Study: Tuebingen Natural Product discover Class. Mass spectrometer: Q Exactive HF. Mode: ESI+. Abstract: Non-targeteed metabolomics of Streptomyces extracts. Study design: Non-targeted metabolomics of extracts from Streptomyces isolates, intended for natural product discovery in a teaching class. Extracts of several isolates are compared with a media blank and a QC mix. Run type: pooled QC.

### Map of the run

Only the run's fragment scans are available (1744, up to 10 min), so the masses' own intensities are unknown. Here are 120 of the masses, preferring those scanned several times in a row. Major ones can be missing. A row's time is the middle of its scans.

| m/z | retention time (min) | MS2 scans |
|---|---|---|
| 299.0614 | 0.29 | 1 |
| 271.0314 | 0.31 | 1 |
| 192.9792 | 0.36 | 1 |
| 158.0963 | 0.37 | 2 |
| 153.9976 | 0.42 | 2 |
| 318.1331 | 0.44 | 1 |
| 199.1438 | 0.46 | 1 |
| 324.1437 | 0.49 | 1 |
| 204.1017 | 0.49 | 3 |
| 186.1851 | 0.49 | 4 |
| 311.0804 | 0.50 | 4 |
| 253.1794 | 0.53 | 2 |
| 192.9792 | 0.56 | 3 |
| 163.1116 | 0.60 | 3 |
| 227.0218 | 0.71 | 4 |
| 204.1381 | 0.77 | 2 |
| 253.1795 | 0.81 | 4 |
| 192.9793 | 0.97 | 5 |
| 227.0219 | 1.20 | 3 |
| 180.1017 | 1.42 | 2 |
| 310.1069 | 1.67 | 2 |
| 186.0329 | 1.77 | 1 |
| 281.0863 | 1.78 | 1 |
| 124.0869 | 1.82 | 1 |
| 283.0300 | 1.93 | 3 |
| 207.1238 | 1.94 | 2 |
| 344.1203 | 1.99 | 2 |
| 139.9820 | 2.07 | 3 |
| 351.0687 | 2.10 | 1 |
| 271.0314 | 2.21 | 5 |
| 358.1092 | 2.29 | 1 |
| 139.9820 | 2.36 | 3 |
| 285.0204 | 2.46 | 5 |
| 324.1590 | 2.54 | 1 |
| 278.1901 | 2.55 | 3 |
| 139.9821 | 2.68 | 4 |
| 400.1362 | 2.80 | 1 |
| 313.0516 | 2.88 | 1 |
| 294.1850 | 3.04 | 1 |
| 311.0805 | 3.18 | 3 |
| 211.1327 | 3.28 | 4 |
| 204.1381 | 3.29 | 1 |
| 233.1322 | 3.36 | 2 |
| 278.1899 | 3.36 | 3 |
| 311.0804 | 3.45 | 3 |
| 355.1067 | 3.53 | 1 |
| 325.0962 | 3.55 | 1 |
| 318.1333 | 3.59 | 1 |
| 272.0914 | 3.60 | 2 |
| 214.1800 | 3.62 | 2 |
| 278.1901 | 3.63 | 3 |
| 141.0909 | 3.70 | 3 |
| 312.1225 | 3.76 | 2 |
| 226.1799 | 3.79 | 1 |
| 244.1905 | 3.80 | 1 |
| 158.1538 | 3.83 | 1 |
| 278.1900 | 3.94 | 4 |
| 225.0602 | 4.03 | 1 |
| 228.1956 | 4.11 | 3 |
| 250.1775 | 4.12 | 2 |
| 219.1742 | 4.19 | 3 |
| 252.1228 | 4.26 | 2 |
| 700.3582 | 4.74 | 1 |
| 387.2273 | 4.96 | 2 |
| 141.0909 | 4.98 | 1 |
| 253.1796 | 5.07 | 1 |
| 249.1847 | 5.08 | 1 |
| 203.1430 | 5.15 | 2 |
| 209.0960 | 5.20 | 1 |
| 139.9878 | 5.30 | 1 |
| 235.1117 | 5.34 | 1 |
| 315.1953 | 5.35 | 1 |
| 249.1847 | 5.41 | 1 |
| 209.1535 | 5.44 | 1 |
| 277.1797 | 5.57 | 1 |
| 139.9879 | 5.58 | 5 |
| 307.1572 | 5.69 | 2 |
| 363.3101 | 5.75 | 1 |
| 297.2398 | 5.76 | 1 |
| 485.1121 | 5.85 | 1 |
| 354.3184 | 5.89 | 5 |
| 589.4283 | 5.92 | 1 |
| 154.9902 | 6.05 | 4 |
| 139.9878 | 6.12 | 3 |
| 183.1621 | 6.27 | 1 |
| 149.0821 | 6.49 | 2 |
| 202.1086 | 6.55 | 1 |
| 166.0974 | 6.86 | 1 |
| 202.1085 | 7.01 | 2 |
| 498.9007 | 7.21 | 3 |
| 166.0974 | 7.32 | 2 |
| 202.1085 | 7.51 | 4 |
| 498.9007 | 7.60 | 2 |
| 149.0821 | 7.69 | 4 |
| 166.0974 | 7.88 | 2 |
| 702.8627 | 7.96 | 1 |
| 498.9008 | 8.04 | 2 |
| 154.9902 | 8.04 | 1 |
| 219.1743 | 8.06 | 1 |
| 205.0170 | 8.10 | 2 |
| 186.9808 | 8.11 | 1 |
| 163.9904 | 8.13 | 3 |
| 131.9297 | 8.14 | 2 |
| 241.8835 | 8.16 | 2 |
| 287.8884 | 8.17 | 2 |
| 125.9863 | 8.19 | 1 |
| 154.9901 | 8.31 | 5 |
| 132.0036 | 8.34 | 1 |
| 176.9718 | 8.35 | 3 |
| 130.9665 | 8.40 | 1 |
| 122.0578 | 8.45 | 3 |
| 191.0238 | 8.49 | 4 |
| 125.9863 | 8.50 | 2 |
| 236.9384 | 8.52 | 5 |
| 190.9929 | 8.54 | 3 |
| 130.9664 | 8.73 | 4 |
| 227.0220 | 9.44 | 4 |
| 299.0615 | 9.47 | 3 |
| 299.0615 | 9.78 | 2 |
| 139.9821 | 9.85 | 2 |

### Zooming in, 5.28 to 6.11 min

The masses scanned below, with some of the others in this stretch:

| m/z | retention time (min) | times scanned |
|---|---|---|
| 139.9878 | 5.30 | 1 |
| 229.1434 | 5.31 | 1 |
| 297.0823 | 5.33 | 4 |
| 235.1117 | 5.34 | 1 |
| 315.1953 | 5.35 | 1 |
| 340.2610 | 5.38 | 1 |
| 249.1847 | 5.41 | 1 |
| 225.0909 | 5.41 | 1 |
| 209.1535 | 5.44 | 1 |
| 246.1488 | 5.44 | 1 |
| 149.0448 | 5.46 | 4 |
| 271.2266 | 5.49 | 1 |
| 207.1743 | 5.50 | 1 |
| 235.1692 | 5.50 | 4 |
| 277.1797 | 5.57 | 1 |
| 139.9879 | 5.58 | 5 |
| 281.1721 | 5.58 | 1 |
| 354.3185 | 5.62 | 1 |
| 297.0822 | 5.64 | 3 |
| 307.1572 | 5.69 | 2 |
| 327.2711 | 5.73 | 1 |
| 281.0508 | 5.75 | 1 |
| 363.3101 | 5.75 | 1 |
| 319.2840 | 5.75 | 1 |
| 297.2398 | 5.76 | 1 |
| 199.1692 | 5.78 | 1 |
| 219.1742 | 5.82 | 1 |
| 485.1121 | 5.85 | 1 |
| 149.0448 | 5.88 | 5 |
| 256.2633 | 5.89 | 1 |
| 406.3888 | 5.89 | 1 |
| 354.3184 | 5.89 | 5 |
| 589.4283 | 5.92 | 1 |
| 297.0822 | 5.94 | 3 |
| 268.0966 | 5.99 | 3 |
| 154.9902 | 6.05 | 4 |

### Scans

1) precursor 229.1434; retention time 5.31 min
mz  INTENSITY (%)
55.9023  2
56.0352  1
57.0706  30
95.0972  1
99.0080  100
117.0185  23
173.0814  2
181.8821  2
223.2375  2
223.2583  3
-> C12H21O4+; most likely C12H20O4 as [M+H]+. No structure assigned. Confidence 0.99.
Peaks:
- 57.0706 = C4H9+
- 99.0080 = C4H3O3+
- 117.0185 = C4H5O4+

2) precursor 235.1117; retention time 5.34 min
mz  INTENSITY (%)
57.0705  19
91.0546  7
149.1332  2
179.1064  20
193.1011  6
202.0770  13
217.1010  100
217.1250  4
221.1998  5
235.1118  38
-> C17H15O+; most likely C17H14O as [M+H]+. No structure assigned. Confidence 0.91.
Peaks:
- 91.0546 = C7H7+
- 193.1011 = C15H13+
- 202.0770 = C16H10+•
- 217.1010 = C17H13+
- 235.1118 = precursor
Possible structures for C17H14O [M+H]+ (probability):
- CC(=O)C1c2ccccc2C=Cc2ccccc21 (43%)
- CC12CC(=O)C(c3ccccc31)c1ccccc12 (8%)
- CC(=O)C12CC(c3ccccc31)c1ccccc12 (5%)
- CC(=O)c1ccccc1C1C=Cc2ccccc21 (in silico) (3%)
- something else (41%)

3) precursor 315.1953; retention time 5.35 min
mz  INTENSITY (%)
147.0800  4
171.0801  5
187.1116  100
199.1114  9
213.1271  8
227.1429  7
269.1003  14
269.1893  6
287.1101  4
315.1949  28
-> 1,4a-dimethyl-9-oxo-7-propan-2-yl-3,4,10,10a-tetrahydro-2H-phenanthrene-1-carboxylic acid, C20H26O3, [M+H]+, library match (level 2). SMILES CC(C)c1ccc2c(c1)C(=O)CC1C(C)(C(=O)O)CCCC21C.
Peaks:
- 147.0800 = C10H11O+
- 171.0801 = C12H11O+
- 187.1116 = C13H15O+
- 199.1114 = C14H15O+
- 213.1271 = C15H17O+
- 227.1429 = C16H19O+
- 315.1949 = precursor

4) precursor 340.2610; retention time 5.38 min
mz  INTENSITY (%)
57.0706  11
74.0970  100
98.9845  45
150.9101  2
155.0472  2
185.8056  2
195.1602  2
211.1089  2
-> Small ions: 74.0970 C4H12N+. Formula candidates: C21H35NNaO+ 0.08. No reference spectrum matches.

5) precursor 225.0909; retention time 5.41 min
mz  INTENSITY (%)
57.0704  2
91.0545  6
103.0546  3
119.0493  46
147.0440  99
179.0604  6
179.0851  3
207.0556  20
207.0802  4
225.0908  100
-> Ion formula C15H13O2+; adduct and structure open. Confidence 1.00.
Peaks:
- 91.0545 = C7H7+
- 119.0493 = C8H7O+
- 147.0440 = C9H7O2+
- 225.0908 = precursor

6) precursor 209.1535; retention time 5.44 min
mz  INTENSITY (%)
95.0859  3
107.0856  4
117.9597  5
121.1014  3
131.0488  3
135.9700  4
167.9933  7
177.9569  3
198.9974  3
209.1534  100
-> Tentative composition C13H21O2+. The call may need more than this one scan.

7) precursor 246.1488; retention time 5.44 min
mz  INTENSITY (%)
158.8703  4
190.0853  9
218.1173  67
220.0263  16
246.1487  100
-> C15H20NO2+; most likely C15H19NO2 as [M+H]+. No structure assigned. Confidence 0.89.
Peaks:
- 218.1173 = C13H16NO2+
- 246.1487 = precursor

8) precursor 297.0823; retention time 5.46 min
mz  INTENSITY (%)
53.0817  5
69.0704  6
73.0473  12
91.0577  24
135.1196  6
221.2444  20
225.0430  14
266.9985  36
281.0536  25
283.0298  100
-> Probably not a sample metabolite as such: iron adduct ion, FeC10H25O4S+. Confidence 0.68.

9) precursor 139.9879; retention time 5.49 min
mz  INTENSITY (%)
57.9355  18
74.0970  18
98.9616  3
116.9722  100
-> Reads as inorganic or metal-containing ion. Confidence 0.80.

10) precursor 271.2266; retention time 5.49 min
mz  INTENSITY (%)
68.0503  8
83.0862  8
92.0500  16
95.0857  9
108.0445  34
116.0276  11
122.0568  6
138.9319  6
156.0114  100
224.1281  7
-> Ion formula C16H31O3+; adduct and structure open. A better scan would help confirm this. Much of the strong signal is not assigned to this ion.

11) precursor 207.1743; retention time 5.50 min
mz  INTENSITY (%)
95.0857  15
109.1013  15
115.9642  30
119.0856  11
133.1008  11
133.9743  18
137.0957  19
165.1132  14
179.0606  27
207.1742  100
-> Ion formula C14H23O+; adduct and structure open. Confidence 0.97.
Peaks:
- 95.0857 = C7H11+
- 109.1013 = C8H13+
- 119.0856 = C9H11+
- 133.1008 = C10H13+
- 137.0957 = C9H13O+
- 207.1742 = precursor

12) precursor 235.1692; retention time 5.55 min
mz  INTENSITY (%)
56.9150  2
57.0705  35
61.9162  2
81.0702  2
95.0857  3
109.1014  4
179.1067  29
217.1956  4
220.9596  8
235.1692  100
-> Tentatively 3,5-Ditert-butyl-4-hydroxybenzaldehyde, CC(C)(C)c1cc(C=O)cc(C(C)(C)C)c1O or a related isomer (C15H22O2, [M+H]+). Confidence 0.56.
Peaks:
- 57.0705 = C4H9+
- 81.0702 = C6H9+
- 95.0857 = C7H11+
- 109.1014 = C8H13+
- 179.1067 = C11H15O2+
- 235.1692 = precursor
Possible structures for C15H22O2 [M+H]+ (probability):
- 3,5-Ditert-butyl-4-hydroxybenzaldehyde, CC(C)(C)c1cc(C=O)cc(C(C)(C)C)c1O (43%)
- 3,5-Di-tert-butylsalicylaldehyde, CC(C)(C)c1cc(C=O)c(O)c(C(C)(C)C)c1 (6%)
- something else (51%)

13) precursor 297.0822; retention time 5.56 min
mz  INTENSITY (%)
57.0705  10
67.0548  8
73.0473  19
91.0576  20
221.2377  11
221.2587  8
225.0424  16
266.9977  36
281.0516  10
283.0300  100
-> No formula scored well. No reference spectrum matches.

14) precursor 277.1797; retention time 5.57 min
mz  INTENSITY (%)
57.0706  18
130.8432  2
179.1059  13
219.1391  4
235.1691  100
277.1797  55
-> Tentatively (2,6-ditert-butyl-4-formylphenyl) acetate, CC(=O)Oc1c(C(C)(C)C)cc(C=O)cc1C(C)(C)C or a related isomer (C17H24O3, [M+H]+). Confidence 0.51.
Peaks:
- 57.0706 = C4H9+
- 179.1059 = C11H15O2+
- 235.1691 = C15H23O2+
- 277.1797 = precursor
Possible structures for C17H24O3 [M+H]+ (probability):
- (2,6-ditert-butyl-4-formylphenyl) acetate, CC(=O)Oc1c(C(C)(C)C)cc(C=O)cc1C(C)(C)C (21%)
- (2,4-ditert-butyl-6-formylphenyl) acetate, CC(=O)Oc1c(C=O)cc(C(C)(C)C)cc1C(C)(C)C (5%)
- (3,6-ditert-butyl-2-formylphenyl) acetate, CC(=O)Oc1c(C(C)(C)C)ccc(C(C)(C)C)c1C=O (3%)
- CC(=O)OC=C1C=C(C(C)(C)C)C(=O)C(C(C)(C)C)=C1 (3%)
- something else (68%)

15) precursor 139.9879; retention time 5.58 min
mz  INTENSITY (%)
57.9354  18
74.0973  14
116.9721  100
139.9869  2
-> Reads as inorganic or metal-containing ion. A better scan would help confirm this. Confidence 0.77.

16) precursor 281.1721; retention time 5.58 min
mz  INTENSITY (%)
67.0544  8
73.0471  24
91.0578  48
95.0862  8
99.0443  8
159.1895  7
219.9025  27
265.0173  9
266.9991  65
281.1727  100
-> Reads as siloxane background ion. Confidence 0.95.

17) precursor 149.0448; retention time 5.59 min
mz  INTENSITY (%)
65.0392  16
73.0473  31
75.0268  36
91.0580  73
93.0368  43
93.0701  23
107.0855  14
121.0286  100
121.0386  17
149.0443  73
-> No formula scored well. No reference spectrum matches.

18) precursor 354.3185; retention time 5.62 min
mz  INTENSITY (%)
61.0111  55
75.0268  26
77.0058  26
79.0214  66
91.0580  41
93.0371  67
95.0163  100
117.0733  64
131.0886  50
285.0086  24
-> No formula scored well. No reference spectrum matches.

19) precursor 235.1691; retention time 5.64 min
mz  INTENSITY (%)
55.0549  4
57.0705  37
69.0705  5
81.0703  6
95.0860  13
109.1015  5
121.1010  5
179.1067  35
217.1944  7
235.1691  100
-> C15H23O2+; most likely C15H22O2 as [M+H]+. No structure assigned. Confidence 0.96.
Peaks:
- 55.0549 = C4H7+
- 57.0705 = C4H9+
- 69.0705 = C5H9+
- 81.0703 = C6H9+
- 95.0860 = C7H11+
- 109.1015 = C8H13+
- 121.1010 = C9H13+
- 179.1067 = C11H15O2+
- 235.1691 = precursor
Possible structures for C15H22O2 [M+H]+ (probability):
- 3,5-Ditert-butyl-4-hydroxybenzaldehyde, CC(C)(C)c1cc(C=O)cc(C(C)(C)C)c1O (11%)
- 3,5-Di-tert-butylsalicylaldehyde, CC(C)(C)c1cc(C=O)c(O)c(C(C)(C)C)c1 (11%)
- 3,5-Di-tert-butylbenzoic acid, CC(C)(C)c1cc(C(=O)O)cc(C(C)(C)C)c1 (4%)
- something else (74%)

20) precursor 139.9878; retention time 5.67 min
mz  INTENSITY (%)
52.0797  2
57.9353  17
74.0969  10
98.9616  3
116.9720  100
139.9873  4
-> Reads as inorganic or metal-containing ion. Confidence 0.80.

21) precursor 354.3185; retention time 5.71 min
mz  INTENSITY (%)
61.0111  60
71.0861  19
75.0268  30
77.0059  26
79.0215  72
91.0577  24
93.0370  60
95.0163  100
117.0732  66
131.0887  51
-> No formula scored well. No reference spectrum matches.

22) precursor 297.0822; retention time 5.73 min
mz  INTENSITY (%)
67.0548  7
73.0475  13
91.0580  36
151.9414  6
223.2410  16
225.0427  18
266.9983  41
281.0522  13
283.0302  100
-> Probably not a sample metabolite as such: iron adduct ion, FeC10H25O4S+. Confidence 0.68.

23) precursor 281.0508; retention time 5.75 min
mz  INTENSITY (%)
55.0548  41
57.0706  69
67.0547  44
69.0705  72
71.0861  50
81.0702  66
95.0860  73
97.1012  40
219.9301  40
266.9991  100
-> Small ions: 67.0547 C5H7+. No formula scored well. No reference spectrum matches.

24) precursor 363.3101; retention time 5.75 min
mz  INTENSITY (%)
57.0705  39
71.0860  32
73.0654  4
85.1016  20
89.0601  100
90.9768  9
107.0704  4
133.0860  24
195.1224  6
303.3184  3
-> [M+H]+ of C20H42O5; probably 3,6,9,12-Tetraoxatetracosan-1-ol, CCCCCCCCCCCCOCCOCCOCCOCCO or a near isomer. Confidence 0.90.
Peaks:
- 57.0705 = C4H9+
- 71.0860 = C5H11+
- 85.1016 = C6H13+
- 107.0704 = C4H11O3+
- 195.1224 = C8H19O5+

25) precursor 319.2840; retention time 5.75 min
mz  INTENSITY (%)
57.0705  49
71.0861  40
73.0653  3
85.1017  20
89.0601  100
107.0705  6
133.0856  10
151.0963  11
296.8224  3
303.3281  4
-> Level 2: Triethylene Glycol Monododecyl Ether | C18H38O4 | [M+H]+ | CCCCCCCCCCCCOCCOCCOCCO The spectrum does not place double bonds or branches.
Peaks:
- 57.0705 = C4H9+
- 71.0861 = C5H11+
- 73.0653 = C4H9O+
- 85.1017 = C6H13+
- 107.0705 = C4H11O3+
- 151.0963 = C6H15O4+

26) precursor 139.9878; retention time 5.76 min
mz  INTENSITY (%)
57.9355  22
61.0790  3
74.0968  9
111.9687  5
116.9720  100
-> Reads as inorganic or metal-containing ion. Confidence 0.65.

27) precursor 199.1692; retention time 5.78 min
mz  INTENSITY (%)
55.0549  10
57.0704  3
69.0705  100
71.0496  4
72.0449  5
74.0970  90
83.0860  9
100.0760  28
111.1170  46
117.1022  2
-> C12H23O2+; most likely C12H22O2 as [M+H]+. No structure assigned. Confidence 0.96.
Peaks:
- 55.0549 = C4H7+
- 69.0705 = C5H9+
- 71.0496 = C4H7O+
- 83.0860 = C6H11+
- 111.1170 = C8H15+

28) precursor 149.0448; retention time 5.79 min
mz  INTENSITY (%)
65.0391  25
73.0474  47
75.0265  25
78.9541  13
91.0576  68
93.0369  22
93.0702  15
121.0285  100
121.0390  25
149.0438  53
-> No formula scored well. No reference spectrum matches.

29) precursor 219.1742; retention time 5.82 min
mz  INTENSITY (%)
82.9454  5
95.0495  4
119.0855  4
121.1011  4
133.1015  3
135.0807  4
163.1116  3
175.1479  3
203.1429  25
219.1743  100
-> Ion formula C15H23O+; adduct and structure open. Confidence 1.00.
Peaks:
- 95.0495 = C6H7O+
- 119.0855 = C9H11+
- 121.1011 = C9H13+
- 133.1015 = C10H13+
- 135.0807 = C9H11O+
- 163.1116 = C11H15O+
- 175.1479 = C13H19+
- 203.1429 = C14H19O+
- 219.1743 = precursor

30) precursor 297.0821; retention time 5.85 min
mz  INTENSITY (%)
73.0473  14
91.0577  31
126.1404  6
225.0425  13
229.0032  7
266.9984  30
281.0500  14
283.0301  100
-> Probably not a sample metabolite as such: iron adduct ion, FeC10H25O4S+. Confidence 0.68.

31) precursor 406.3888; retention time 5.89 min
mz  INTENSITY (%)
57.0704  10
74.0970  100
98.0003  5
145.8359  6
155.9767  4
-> Small ions: 74.0970 C4H12N+, 57.0704 C4H9+. No formula scored well. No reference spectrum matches.

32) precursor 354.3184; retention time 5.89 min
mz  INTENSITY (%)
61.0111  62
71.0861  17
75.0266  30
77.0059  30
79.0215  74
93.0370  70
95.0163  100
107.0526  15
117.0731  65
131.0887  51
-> No formula scored well. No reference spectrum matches.

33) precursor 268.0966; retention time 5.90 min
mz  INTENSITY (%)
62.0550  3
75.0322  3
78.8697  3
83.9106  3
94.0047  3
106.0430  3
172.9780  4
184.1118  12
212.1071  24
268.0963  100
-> Tentative composition C16H14NO3+. Confidence 0.88.
Peaks:
- 184.1118 = C13H14N+
- 212.1071 = C14H14NO+
- 268.0963 = precursor

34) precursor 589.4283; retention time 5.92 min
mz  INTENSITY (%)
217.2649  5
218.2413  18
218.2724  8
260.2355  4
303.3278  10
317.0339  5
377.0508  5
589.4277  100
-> Ion formula C30H62NaO9+; adduct and structure open. This ion alone may not settle the call.

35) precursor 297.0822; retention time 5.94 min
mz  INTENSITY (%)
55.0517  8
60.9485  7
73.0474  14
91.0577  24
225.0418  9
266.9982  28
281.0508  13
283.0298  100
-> Probably not a sample metabolite as such: iron adduct ion, FeC10H25O4S+. Confidence 0.68.

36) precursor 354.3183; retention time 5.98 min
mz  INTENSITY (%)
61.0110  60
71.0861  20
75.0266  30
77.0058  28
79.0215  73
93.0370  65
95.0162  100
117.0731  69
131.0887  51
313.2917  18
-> Small ions: 71.0861 C5H11+. No formula scored well. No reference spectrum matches.

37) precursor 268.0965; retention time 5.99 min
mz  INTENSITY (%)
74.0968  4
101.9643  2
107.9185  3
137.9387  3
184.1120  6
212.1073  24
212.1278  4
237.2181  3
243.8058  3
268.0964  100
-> Ion formula C16H14NO3+; adduct and structure open. A better scan would help confirm this. Confidence 0.94.
Peaks:
- 184.1120 = C13H14N+
- 212.1073 = C14H14NO+
- 268.0964 = precursor

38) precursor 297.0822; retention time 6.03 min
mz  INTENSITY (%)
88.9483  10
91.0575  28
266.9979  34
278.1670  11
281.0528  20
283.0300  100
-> Probably not a sample metabolite as such: iron adduct ion, FeC10H25O4S+. Confidence 0.68.

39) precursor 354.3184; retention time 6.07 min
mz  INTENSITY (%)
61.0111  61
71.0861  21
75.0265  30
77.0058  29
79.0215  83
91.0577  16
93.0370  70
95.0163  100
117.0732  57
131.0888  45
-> No formula scored well. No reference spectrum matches.

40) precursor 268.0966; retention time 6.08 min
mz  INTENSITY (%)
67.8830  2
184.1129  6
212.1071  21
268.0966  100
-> Ion formula C16H14NO3+; adduct and structure open. Confidence 0.96.
Peaks:
- 184.1129 = C13H14N+
- 212.1071 = C14H14NO+
- 268.0966 = precursor

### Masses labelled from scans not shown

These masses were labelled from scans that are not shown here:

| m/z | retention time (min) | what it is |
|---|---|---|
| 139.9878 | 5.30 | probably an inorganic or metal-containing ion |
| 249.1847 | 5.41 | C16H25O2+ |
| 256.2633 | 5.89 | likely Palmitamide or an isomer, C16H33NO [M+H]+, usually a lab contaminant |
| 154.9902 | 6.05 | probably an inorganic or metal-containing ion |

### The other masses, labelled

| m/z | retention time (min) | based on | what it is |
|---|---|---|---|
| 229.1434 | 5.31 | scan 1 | probably C12H20O4 [M+H]+ |
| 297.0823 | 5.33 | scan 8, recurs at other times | probably an iron adduct ion (perhaps background, or a peak's tail) |
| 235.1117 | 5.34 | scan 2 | probably C17H14O [M+H]+ |
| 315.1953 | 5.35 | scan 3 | putatively 1,4a-dimethyl-9-oxo-7-propan-2-yl-3,4,10,10a-tetrahydro-2H-phenanthrene-1-carboxylic acid, C20H26O3 [M+H]+ |
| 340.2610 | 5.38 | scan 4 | unlabelled |
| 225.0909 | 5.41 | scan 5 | C15H13O2+ |
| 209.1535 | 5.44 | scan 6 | tentatively C13H21O2+ |
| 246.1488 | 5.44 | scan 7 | probably C15H19NO2 [M+H]+ |
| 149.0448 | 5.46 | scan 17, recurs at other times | unlabelled (perhaps background, or a peak's tail) |
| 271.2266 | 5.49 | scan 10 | probably C16H31O3+ (the spectrum may be mixed) |
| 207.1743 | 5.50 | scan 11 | C14H23O+ |
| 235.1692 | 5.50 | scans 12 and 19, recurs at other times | tentatively 3,5-Ditert-butyl-4-hydroxybenzaldehyde or an isomer, C15H22O2 [M+H]+, usually a lab contaminant (perhaps background, or a peak's tail) |
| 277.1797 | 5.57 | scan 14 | tentatively (2,6-ditert-butyl-4-formylphenyl) acetate or an isomer, C17H24O3 [M+H]+, usually a lab contaminant |
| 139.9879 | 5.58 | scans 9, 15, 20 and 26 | probably an inorganic or metal-containing ion |
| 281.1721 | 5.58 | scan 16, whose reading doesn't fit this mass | unlabelled |
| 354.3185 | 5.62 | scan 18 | unlabelled |
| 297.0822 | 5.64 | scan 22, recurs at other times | probably an iron adduct ion (perhaps background, or a peak's tail) |
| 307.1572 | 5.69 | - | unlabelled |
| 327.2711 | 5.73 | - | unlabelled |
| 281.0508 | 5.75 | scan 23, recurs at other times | unlabelled (perhaps background, or a peak's tail) |
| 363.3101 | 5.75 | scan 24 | likely 3,6,9,12-Tetraoxatetracosan-1-ol or an isomer, C20H42O5 [M+H]+, usually a lab contaminant |
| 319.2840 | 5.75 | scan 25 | putatively Triethylene Glycol Monododecyl Ether or an isomer, C18H38O4 [M+H]+, usually a lab contaminant |
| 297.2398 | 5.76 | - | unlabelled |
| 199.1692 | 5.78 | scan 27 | probably C12H22O2 [M+H]+ |
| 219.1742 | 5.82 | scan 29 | C15H23O+ |
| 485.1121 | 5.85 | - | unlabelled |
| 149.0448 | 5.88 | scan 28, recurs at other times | unlabelled (perhaps background, or a peak's tail) |
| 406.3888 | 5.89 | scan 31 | unlabelled |
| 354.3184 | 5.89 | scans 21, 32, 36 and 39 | unlabelled |
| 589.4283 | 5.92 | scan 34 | probably C30H62NaO9+ |
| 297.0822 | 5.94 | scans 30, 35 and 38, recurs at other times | probably an iron adduct ion (perhaps background, or a peak's tail) |
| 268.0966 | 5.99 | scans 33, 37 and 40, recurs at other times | tentatively C16H14NO3+ (perhaps background, or a peak's tail) |